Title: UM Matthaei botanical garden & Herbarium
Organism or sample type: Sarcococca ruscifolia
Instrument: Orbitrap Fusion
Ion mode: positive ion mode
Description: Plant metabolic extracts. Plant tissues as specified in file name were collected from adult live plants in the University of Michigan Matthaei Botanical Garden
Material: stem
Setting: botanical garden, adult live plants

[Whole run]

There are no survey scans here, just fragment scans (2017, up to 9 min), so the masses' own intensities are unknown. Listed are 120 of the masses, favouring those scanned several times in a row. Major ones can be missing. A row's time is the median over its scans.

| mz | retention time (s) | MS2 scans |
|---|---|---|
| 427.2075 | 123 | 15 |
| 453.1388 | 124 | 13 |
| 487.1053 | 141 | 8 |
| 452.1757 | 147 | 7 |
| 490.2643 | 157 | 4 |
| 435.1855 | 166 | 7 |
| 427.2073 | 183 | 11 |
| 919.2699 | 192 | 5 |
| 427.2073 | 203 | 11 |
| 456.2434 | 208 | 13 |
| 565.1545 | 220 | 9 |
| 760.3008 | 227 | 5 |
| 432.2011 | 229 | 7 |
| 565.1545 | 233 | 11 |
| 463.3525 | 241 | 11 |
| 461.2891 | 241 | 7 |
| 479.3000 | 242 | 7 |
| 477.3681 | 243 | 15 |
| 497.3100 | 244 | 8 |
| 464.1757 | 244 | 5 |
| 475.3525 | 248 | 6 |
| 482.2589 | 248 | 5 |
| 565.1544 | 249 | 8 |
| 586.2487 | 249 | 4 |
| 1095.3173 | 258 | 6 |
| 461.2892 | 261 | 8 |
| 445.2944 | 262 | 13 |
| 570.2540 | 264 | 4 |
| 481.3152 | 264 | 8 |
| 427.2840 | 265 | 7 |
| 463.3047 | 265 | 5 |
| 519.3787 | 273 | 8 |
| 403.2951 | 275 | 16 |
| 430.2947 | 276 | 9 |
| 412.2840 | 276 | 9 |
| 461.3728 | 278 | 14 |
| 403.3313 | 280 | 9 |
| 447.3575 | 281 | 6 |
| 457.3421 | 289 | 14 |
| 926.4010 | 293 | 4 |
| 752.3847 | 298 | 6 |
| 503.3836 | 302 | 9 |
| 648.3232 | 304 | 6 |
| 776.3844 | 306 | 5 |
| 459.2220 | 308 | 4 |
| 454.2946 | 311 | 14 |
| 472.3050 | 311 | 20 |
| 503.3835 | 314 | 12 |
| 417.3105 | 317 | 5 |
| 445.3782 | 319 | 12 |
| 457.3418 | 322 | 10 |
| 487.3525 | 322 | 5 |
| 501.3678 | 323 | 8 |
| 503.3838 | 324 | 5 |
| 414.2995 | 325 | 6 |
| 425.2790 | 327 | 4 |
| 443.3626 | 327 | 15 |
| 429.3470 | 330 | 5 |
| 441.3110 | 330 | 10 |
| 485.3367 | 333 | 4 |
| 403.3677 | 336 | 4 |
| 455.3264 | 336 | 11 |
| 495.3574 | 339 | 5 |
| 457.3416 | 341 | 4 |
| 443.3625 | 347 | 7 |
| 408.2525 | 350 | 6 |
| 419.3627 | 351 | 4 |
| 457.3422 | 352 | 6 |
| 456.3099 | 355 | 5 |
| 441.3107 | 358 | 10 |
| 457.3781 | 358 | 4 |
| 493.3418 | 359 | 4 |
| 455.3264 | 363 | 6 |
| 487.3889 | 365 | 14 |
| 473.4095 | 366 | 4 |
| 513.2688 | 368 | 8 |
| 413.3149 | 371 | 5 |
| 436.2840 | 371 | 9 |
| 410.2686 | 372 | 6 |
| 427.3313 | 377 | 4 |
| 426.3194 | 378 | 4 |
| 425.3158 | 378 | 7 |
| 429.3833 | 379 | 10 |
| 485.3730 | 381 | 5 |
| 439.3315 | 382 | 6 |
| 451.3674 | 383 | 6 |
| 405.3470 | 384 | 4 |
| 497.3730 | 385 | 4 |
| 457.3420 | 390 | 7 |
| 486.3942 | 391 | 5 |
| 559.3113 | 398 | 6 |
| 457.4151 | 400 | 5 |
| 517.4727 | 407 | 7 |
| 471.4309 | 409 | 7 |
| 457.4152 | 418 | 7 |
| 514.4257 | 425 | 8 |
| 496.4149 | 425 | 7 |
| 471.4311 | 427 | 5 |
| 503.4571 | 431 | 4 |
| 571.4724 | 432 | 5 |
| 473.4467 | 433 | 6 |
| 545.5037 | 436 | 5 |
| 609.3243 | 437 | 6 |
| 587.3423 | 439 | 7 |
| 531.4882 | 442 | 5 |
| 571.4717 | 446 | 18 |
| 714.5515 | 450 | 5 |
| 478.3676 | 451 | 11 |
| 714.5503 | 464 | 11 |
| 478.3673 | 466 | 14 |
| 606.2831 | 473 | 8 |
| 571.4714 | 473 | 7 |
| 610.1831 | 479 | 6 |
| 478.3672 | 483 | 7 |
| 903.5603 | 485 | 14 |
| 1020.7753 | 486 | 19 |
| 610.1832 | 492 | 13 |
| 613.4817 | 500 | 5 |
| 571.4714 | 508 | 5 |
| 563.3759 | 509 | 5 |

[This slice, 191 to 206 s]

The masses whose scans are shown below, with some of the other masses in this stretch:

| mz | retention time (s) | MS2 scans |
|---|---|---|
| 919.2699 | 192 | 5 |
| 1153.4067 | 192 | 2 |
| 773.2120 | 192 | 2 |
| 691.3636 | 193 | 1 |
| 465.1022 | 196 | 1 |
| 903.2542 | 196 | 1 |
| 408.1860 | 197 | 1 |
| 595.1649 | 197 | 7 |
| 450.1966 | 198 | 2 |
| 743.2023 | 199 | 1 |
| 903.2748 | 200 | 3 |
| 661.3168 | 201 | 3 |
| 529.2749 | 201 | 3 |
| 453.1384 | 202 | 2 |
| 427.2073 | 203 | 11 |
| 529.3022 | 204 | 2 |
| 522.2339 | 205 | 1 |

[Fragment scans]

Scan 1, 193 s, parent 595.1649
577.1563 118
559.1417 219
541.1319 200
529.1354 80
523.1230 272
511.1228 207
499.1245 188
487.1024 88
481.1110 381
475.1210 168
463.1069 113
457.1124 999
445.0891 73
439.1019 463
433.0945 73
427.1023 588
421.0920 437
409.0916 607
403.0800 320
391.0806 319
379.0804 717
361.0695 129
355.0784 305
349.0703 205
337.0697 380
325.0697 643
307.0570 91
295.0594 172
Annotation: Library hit: Vicenin 2; C27H30O15; [M+H]+; O=c1cc(-c2ccc(O)cc2)oc2c(C3OC(CO)C(O)C(O)C3O)c(O)c(C3OC(CO)C(O)C(O)C3O)c(O)c12. The spectrum does not separate it from 5,7-dihydroxy-3-(4-hydroxyphenyl)-6,8-bis[3,4,5-trihydroxy-6-(hydroxymethyl)oxan-2-yl]chromen-4-one (O=c1c(-c2ccc(O)cc2)coc2c(C3OC(CO)C(O)C(O)C3O)c(O)c(C3OC(CO)C(O)C(O)C3O)c(O)c12).
Fragment ions:
295.0594: C17H11O5+
325.0697: C18H13O6+
337.0697: C19H13O6+
427.1023: C22H19O9+ (C5H12O6 lost)
457.1124: C23H21O10+ (C4H10O5 lost)
463.1069: C18H23O14+ (C9H8O lost)
499.1245: C25H23O11+
511.1228: C26H23O11+
523.1230: C27H23O11+

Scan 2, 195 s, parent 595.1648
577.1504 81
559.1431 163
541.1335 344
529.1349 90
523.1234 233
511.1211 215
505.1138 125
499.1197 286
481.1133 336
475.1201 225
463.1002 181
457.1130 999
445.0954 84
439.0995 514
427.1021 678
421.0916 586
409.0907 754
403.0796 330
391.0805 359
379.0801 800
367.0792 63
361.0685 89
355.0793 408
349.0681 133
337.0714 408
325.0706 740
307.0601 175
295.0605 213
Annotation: [M+H]+, C27H30O15, O=c1cc(-c2ccc(O)cc2)oc2c(C3OC(CO)C(O)C(O)C3O)c(O)c(C3OC(CO)C(O)C(O)C3O)c(O)c12, Vicenin 2 [level 2] The isomer 5,7-dihydroxy-3-(4-hydroxyphenyl)-6,8-bis[3,4,5-trihydroxy-6-(hydroxymethyl)oxan-2-yl]chromen-4-one (O=c1c(-c2ccc(O)cc2)coc2c(C3OC(CO)C(O)C(O)C3O)c(O)c(C3OC(CO)C(O)C(O)C3O)c(O)c12) fits about as well.
Fragment ions:
295.0605: C17H11O5+
307.0601: C18H11O5+
325.0706: C18H13O6+
337.0714: C19H13O6+
427.1021: C22H19O9+ (C5H12O6 lost)
457.1130: C23H21O10+ (C4H10O5 lost)
481.1133: C25H21O10+
505.1138: C27H21O10+
523.1234: C27H23O11+
541.1335: C27H25O12+ (3 H2O lost)
559.1431: C27H27O13+ (2 H2O lost)

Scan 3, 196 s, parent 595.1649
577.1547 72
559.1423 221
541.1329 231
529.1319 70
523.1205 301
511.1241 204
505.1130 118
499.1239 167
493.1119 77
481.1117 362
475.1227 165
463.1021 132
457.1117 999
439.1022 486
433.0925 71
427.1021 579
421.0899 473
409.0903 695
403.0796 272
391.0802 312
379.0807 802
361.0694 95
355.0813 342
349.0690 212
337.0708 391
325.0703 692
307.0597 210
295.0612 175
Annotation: [M+H]+, C27H30O15, O=c1cc(-c2ccc(O)cc2)oc2c(C3OC(CO)C(O)C(O)C3O)c(O)c(C3OC(CO)C(O)C(O)C3O)c(O)c12, Vicenin 2 [level 2]. (Phenylpropanoids and polyketides / Flavonoids).
Fragment ions:
307.0597: C18H11O5+
325.0703: C18H13O6+
337.0708: C19H13O6+
355.0813: C19H15O7+
427.1021: C22H19O9+ (C5H12O6 lost)
433.0925: C24H17O8+
457.1117: C23H21O10+ (C4H10O5 lost)
463.1021: C25H19O9+
481.1117: C25H21O10+
493.1119: C26H21O10+
499.1239: C25H23O11+
505.1130: C27H21O10+
511.1241: C26H23O11+
541.1329: C27H25O12+ (3 H2O lost)

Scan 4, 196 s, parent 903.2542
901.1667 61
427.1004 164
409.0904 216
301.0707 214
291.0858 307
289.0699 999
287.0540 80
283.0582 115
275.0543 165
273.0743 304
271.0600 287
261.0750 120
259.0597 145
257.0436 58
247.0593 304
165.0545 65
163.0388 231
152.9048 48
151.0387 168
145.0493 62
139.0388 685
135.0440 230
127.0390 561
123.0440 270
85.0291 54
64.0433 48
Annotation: C42H47O22+; most likely C42H46O22 as [M+H]+. No structure assigned. Class: Flavonoids.
Fragment ions:
85.0291: C4H5O2+
123.0440: C7H7O2+
127.0390: C6H7O3+
135.0440: C8H7O2+
139.0388: C7H7O3+
145.0493: C6H9O4+
151.0387: C8H7O3+
163.0388: C9H7O3+
165.0545: C9H9O3+
247.0593: C13H11O5+
257.0436: C14H9O5+
259.0597: C14H11O5+
261.0750: C14H13O5+
271.0600: C15H11O5+
275.0543: C14H11O6+
287.0540: C15H11O6+
289.0699: C15H13O6+
291.0858: C15H15O6+
301.0707: C16H13O6+
409.0904: C22H17O8+

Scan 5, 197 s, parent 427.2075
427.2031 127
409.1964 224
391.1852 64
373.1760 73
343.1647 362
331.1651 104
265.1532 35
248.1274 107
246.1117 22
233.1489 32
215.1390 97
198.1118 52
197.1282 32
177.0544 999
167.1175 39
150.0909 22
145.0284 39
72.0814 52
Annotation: C20H31N2O8+; most likely C20H30N2O8 as [M+H]+. No structure assigned.
Ranked candidates for C20H30N2O8 [M+H]+:
COc1cc(C=CC(=O)NCCCCNCC(=O)C(O)C(O)C(O)CO)ccc1O (in silico), p=0.22
something else, p=0.78
Fragment ions:
72.0814: C4H10N+
177.0544: C10H9O3+
198.1118: C10H16NO3+
215.1390: C10H19N2O3+
248.1274: C14H18NO3+ (C6H13NO5 lost)
331.1651: C18H23N2O4+
343.1647: C19H23N2O4+
373.1760: C20H25N2O5+ (3 H2O lost)
391.1852: C20H27N2O6+ (2 H2O lost)
409.1964: C20H29N2O7+ (H2O lost)
427.2031: C20H31N2O8+ (precursor)

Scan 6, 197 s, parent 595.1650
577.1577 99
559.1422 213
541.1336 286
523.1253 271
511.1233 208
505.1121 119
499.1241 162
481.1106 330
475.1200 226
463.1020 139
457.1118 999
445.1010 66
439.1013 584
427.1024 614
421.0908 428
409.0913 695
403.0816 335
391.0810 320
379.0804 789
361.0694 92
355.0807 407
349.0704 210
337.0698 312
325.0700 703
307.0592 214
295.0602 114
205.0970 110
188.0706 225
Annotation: Level 2: Vicenin 2 | C27H30O15 | [M+H]+ | O=c1cc(-c2ccc(O)cc2)oc2c(C3OC(CO)C(O)C(O)C3O)c(O)c(C3OC(CO)C(O)C(O)C3O)c(O)c12 Alternative with the same formula: 5,7-dihydroxy-3-(4-hydroxyphenyl)-6,8-bis[3,4,5-trihydroxy-6-(hydroxymethyl)oxan-2-yl]chromen-4-one (O=c1c(-c2ccc(O)cc2)coc2c(C3OC(CO)C(O)C(O)C3O)c(O)c(C3OC(CO)C(O)C(O)C3O)c(O)c12).
Fragment ions:
295.0602: C17H11O5+
307.0592: C18H11O5+
325.0700: C18H13O6+
337.0698: C19H13O6+
355.0807: C19H15O7+
427.1024: C22H19O9+ (C5H12O6 lost)
457.1118: C23H21O10+ (C4H10O5 lost)
463.1020: C25H19O9+
499.1241: C25H23O11+
505.1121: C27H21O10+
511.1233: C26H23O11+
541.1336: C27H25O12+ (3 H2O lost)

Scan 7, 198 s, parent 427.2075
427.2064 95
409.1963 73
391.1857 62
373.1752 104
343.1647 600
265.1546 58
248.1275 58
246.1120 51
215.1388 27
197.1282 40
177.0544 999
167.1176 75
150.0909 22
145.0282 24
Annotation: C20H31N2O8+; most likely C20H30N2O8 as [M+H]+. No structure assigned.
Ranked candidates for C20H30N2O8 [M+H]+:
COc1cc(C=CC(=O)NCCCCNCC(=O)C(O)C(O)C(O)CO)ccc1O (in silico), p=0.22
something else, p=0.78
Fragment ions:
167.1176: C9H15N2O+
177.0544: C10H9O3+
197.1282: C10H17N2O2+
246.1120: C14H16NO3+ (C6H15NO5 lost)
248.1275: C14H18NO3+ (C6H13NO5 lost)
265.1546: C14H21N2O3+ (C6H10O5 lost)
343.1647: C19H23N2O4+
373.1752: C20H25N2O5+ (3 H2O lost)
391.1857: C20H27N2O6+ (2 H2O lost)
409.1963: C20H29N2O7+ (H2O lost)
427.2064: C20H31N2O8+ (precursor)

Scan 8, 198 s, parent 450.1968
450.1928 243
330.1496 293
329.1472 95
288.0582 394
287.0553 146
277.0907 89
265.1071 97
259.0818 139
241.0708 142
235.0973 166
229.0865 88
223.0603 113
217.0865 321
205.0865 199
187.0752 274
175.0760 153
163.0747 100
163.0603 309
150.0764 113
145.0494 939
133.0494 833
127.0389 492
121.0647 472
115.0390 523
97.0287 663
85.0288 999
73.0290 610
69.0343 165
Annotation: [M+NH4]+ of C19H28O11; a weak lead is OCC1OC(OCCc2ccc(O)cc2)C(OC2OCC(O)C(O)C2O)C(O)C1O or something close to it. Class: Organooxygen compounds.
Ranked candidates for C19H28O11 [M+NH4]+:
OCC1OC(OCCc2ccc(O)cc2)C(OC2OCC(O)C(O)C2O)C(O)C1O, p=0.29
OCCc1ccc(OC2OC(COC3OCC(O)C(O)C3O)C(O)C(O)C2O)cc1, p=0.09
Oc1ccc(CCOC2OC(COC3OCC(O)C(O)C3O)C(O)C(O)C2O)cc1, p=0.08
Darendoside A, OCC1OC(OCCc2ccc(O)cc2)C(OC2OCC(O)(CO)C2O)C(O)C1O, p=0.03
something else, p=0.51
Fragment ions:
69.0343: C4H5O+
73.0290: C3H5O2+
85.0288: C4H5O2+
97.0287: C5H5O2+
115.0390: C5H7O3+
121.0647: C8H9O+
127.0389: C6H7O3+
133.0494: C5H9O4+
145.0494: C6H9O4+
150.0764: C5H12NO4+
163.0603: C6H11O5+
163.0747: C10H11O2+
175.0760: C11H11O2+
187.0752: C12H11O2+
205.0865: C12H13O3+
217.0865: C13H13O3+
223.0603: C11H11O5+
229.0865: C14H13O3+
235.0973: C13H15O4+
241.0708: C11H13O6+
259.0818: C11H15O7+ (C8H17NO4 lost)
277.0907: C11H17O8+ (C8H15NO3 lost)
450.1928: C19H32NO11+ (precursor)

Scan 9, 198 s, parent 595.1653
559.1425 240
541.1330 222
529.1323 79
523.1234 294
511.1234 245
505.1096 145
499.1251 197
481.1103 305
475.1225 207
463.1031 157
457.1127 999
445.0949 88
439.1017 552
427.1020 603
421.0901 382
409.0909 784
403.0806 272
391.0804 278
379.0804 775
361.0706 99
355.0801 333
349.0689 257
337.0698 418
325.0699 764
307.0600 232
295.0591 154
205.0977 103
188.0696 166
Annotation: [M+H]+ of Vicenin 2 (C27H30O15); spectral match. O=c1cc(-c2ccc(O)cc2)oc2c(C3OC(CO)C(O)C(O)C3O)c(O)c(C3OC(CO)C(O)C(O)C3O)c(O)c12.
Fragment ions:
295.0591: C17H11O5+
307.0600: C18H11O5+
325.0699: C18H13O6+
337.0698: C19H13O6+
355.0801: C19H15O7+
427.1020: C22H19O9+ (C5H12O6 lost)
457.1127: C23H21O10+ (C4H10O5 lost)
463.1031: C25H19O9+
511.1234: C26H23O11+
523.1234: C27H23O11+
541.1330: C27H25O12+ (3 H2O lost)

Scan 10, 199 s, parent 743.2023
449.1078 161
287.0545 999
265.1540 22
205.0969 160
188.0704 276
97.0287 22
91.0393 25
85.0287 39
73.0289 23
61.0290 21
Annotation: The ion is C32H39O20+.
Fragment ions:
287.0545: C15H11O6+
449.1078: C21H21O11+

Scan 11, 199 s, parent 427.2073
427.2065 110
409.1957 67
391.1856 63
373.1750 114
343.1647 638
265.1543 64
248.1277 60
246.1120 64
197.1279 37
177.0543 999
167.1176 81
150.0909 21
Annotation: C20H31N2O8+; most likely C20H30N2O8 as [M+H]+. No structure assigned.
Ranked candidates for C20H30N2O8 [M+H]+:
COc1cc(C=CC(=O)NCCCCNCC(=O)C(O)C(O)C(O)CO)ccc1O (in silico), p=0.22
something else, p=0.78
Fragment ions:
167.1176: C9H15N2O+
177.0543: C10H9O3+
246.1120: C14H16NO3+ (C6H15NO5 lost)
248.1277: C14H18NO3+ (C6H13NO5 lost)
265.1543: C14H21N2O3+ (C6H10O5 lost)
343.1647: C19H23N2O4+
373.1750: C20H25N2O5+ (3 H2O lost)
391.1856: C20H27N2O6+ (2 H2O lost)
409.1957: C20H29N2O7+ (H2O lost)
427.2065: C20H31N2O8+ (precursor)

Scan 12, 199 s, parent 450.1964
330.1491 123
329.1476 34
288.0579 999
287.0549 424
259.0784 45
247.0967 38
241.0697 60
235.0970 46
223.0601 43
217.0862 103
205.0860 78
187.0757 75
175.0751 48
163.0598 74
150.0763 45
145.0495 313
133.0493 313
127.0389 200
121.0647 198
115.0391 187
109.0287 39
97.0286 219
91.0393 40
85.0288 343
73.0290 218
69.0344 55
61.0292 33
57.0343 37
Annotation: The ion is C19H32NO11+.
Fragment ions:
69.0344: C4H5O+
73.0290: C3H5O2+
85.0288: C4H5O2+
91.0393: C3H7O3+
97.0286: C5H5O2+
115.0391: C5H7O3+
121.0647: C8H9O+
127.0389: C6H7O3+
133.0493: C5H9O4+
145.0495: C6H9O4+
150.0763: C5H12NO4+
163.0598: C6H11O5+
175.0751: C11H11O2+
187.0757: C12H11O2+
205.0860: C12H13O3+
217.0862: C13H13O3+
223.0601: C11H11O5+
235.0970: C13H15O4+
241.0697: C11H13O6+

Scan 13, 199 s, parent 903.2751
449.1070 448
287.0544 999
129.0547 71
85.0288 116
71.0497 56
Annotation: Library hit: CC1OC(OCC2OC(Oc3c(-c4ccc(O)cc4)oc4cc(OC5OC(CO)C(O)C(O)C5OC5OC(C)C(O)C(O)C5O)cc(O)c4c3=O)C(O)C(O)C2O)C(O)C(O)C1O; C39H50O24; [M+H]+. No standard was run, so an isomer is possible.
Fragment ions:
85.0288: C4H5O2+
129.0547: C6H9O3+
287.0544: C15H11O6+
449.1070: C21H21O11+

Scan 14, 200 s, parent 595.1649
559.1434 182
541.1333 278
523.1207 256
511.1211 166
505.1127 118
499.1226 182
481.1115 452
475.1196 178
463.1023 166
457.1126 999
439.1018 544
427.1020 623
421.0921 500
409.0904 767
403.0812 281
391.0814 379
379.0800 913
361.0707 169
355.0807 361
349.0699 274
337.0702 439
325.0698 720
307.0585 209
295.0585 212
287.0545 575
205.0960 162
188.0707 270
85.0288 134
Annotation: C27H30O15, seen as [M+H]+. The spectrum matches Vicenin 2, O=c1cc(-c2ccc(O)cc2)oc2c(C3OC(CO)C(O)C(O)C3O)c(O)c(C3OC(CO)C(O)C(O)C3O)c(O)c12 (MSI level 2).
Fragment ions:
85.0288: C4H5O2+
287.0545: C15H11O6+
325.0698: C18H13O6+
337.0702: C19H13O6+
355.0807: C19H15O7+
427.1020: C22H19O9+ (C5H12O6 lost)
457.1126: C23H21O10+ (C4H10O5 lost)
463.1023: C25H19O9+
481.1115: C25H21O10+
499.1226: C25H23O11+
505.1127: C27H21O10+
541.1333: C27H25O12+ (3 H2O lost)
559.1434: C27H27O13+ (2 H2O lost)

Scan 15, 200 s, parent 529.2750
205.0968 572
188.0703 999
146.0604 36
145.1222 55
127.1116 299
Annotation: Candidate ion formulas, none certain: C25H41N2O10+, score 0.71. Assuming C25H41N2O10+: assigned product ions: 205.0968 C11H13N2O2+, 188.0703 C11H10NO2+, 145.1222 C8H17O2+, 127.1116 C8H15O+.

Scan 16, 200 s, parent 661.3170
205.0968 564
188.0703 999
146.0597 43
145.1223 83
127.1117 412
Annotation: Candidate ion formulas, none certain: C30H49N2O14+, score 0.34. Low-mass fragments fit 145.1223 C8H17O2+, 127.1117 C8H15O+.

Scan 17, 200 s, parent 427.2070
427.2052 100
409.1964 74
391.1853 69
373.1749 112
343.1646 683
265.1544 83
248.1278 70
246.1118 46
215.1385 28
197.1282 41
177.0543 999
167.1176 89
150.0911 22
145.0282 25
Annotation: C20H31N2O8+; most likely C20H30N2O8 as [M+H]+. No structure assigned.
Ranked candidates for C20H30N2O8 [M+H]+:
COc1cc(C=CC(=O)NCCCCNCC(=O)C(O)C(O)C(O)CO)ccc1O (in silico), p=0.22
something else, p=0.78
Fragment ions:
167.1176: C9H15N2O+
177.0543: C10H9O3+
197.1282: C10H17N2O2+
246.1118: C14H16NO3+ (C6H15NO5 lost)
248.1278: C14H18NO3+ (C6H13NO5 lost)
265.1544: C14H21N2O3+ (C6H10O5 lost)
343.1646: C19H23N2O4+
373.1749: C20H25N2O5+ (3 H2O lost)
391.1853: C20H27N2O6+ (2 H2O lost)
409.1964: C20H29N2O7+ (H2O lost)
427.2052: C20H31N2O8+ (precursor)

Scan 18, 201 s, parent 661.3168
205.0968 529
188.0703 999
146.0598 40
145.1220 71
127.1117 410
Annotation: Candidate ion formulas, none certain: C30H49N2O14+, score 0.37. Low-mass fragments fit 145.1220 C8H17O2+, 127.1117 C8H15O+.

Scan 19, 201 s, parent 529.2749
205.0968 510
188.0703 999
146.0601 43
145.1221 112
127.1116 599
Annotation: Candidate ion formulas, none certain: C25H41N2O10+, score 0.77. Assuming C25H41N2O10+: fragment formulas: 205.0968 C11H13N2O2+, 188.0703 C11H10NO2+, 146.0601 C9H8NO+, 145.1221 C8H17O2+, 127.1116 C8H15O+.

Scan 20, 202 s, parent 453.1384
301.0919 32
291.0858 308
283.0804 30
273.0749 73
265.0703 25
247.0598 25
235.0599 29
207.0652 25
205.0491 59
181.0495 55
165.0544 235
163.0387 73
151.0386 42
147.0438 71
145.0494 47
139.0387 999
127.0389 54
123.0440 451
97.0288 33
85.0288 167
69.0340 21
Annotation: C21H25O11+; most likely C21H24O11 as [M+H]+. No structure assigned. Class: Flavonoids.
Ranked candidates for C21H24O11 [M+H]+:
Catechin 7-O-glucopyranoside, OCC1OC(Oc2cc(O)c3c(c2)OC(c2ccc(O)c(O)c2)C(O)C3)C(O)C(O)C1O, p=0.50
Catechin-5-O-glucoside, OCC1OC(Oc2cc(O)cc3c2CC(O)C(c2ccc(O)c(O)c2)O3)C(O)C(O)C1O, p=0.17
Catechin 4'-O-glucopyranoside, OCC1OC(Oc2ccc(C3Oc4cc(O)cc(O)c4CC3O)cc2O)C(O)C(O)C1O, p=0.07
Catechin 3'-glucoside, OCC1OC(Oc2cc(C3Oc4cc(O)cc(O)c4CC3O)ccc2O)C(O)C(O)C1O, p=0.05
something else, p=0.21
Fragment ions:
85.0288: C4H5O2+
123.0440: C7H7O2+
127.0389: C6H7O3+
139.0387: C7H7O3+
145.0494: C6H9O4+
147.0438: C9H7O2+
151.0386: C8H7O3+
163.0387: C9H7O3+
165.0544: C9H9O3+
181.0495: C9H9O4+
205.0491: C11H9O4+
273.0749: C15H13O5+ (C6H12O6 lost)
291.0858: C15H15O6+ (C6H10O5 lost)

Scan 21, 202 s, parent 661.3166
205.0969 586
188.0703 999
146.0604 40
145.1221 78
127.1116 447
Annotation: Candidate ion formulas, none certain: C30H49N2O14+, score 0.36. Low-mass fragments fit 145.1221 C8H17O2+, 127.1116 C8H15O+.

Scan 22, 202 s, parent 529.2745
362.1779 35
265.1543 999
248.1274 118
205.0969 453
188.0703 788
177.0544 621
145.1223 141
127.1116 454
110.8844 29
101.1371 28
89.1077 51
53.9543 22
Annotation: Candidate ion formulas, none certain: C25H41N2O10+, score 0.78. Assuming C25H41N2O10+: fragment formulas: 265.1543 C14H21N2O3+, 248.1274 C14H18NO3+, 205.0969 C11H13N2O2+, 188.0703 C11H10NO2+, 177.0544 C10H9O3+, 145.1223 C8H17O2+, 127.1116 C8H15O+, 89.1077 C4H13N2+.

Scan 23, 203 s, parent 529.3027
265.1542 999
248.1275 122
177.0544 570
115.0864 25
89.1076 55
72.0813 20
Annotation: The ion is C28H41N4O6+. Class: Cinnamic acids and derivatives.
Fragment ions:
89.1076: C4H13N2+
177.0544: C10H9O3+
248.1275: C14H18NO3+
265.1542: C14H21N2O3+

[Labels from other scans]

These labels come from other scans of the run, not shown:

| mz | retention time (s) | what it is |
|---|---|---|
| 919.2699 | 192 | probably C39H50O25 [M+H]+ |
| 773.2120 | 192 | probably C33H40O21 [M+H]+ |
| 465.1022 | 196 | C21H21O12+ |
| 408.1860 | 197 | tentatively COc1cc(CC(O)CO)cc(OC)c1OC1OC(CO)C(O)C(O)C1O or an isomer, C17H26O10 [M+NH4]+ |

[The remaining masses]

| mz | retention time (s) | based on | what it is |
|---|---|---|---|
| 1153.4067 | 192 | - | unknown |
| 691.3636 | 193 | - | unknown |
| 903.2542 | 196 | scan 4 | probably C42H46O22 [M+H]+ |
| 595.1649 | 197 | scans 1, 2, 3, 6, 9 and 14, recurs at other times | putatively Vicenin 2 or an isomer, C27H30O15 [M+H]+ (perhaps background, or a peak's tail) |
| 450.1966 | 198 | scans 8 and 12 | tentatively OCC1OC(OCCc2ccc(O)cc2)C(OC2OCC(O)C(O)C2O)C(O)C1O or an isomer, C19H28O11 [M+NH4]+ |
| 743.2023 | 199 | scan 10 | C32H39O20+ |
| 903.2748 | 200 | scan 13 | putatively CC1OC(OCC2OC(Oc3c(-c4ccc(O)cc4)oc4cc(OC5OC(CO)C(O)C(O)C5OC5OC(C)C(O)C(O)C5O)cc(O)c4c3=O)C(O)C(O)C2O)C(O)C(O)C1O or an isomer, C39H50O24 [M+H]+ |
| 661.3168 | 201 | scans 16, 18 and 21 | unknown |
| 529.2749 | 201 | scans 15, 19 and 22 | unknown |
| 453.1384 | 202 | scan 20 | probably C21H24O11 [M+H]+ |
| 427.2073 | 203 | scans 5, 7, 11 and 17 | probably C20H30N2O8 [M+H]+ |
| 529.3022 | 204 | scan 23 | C28H41N4O6+ |
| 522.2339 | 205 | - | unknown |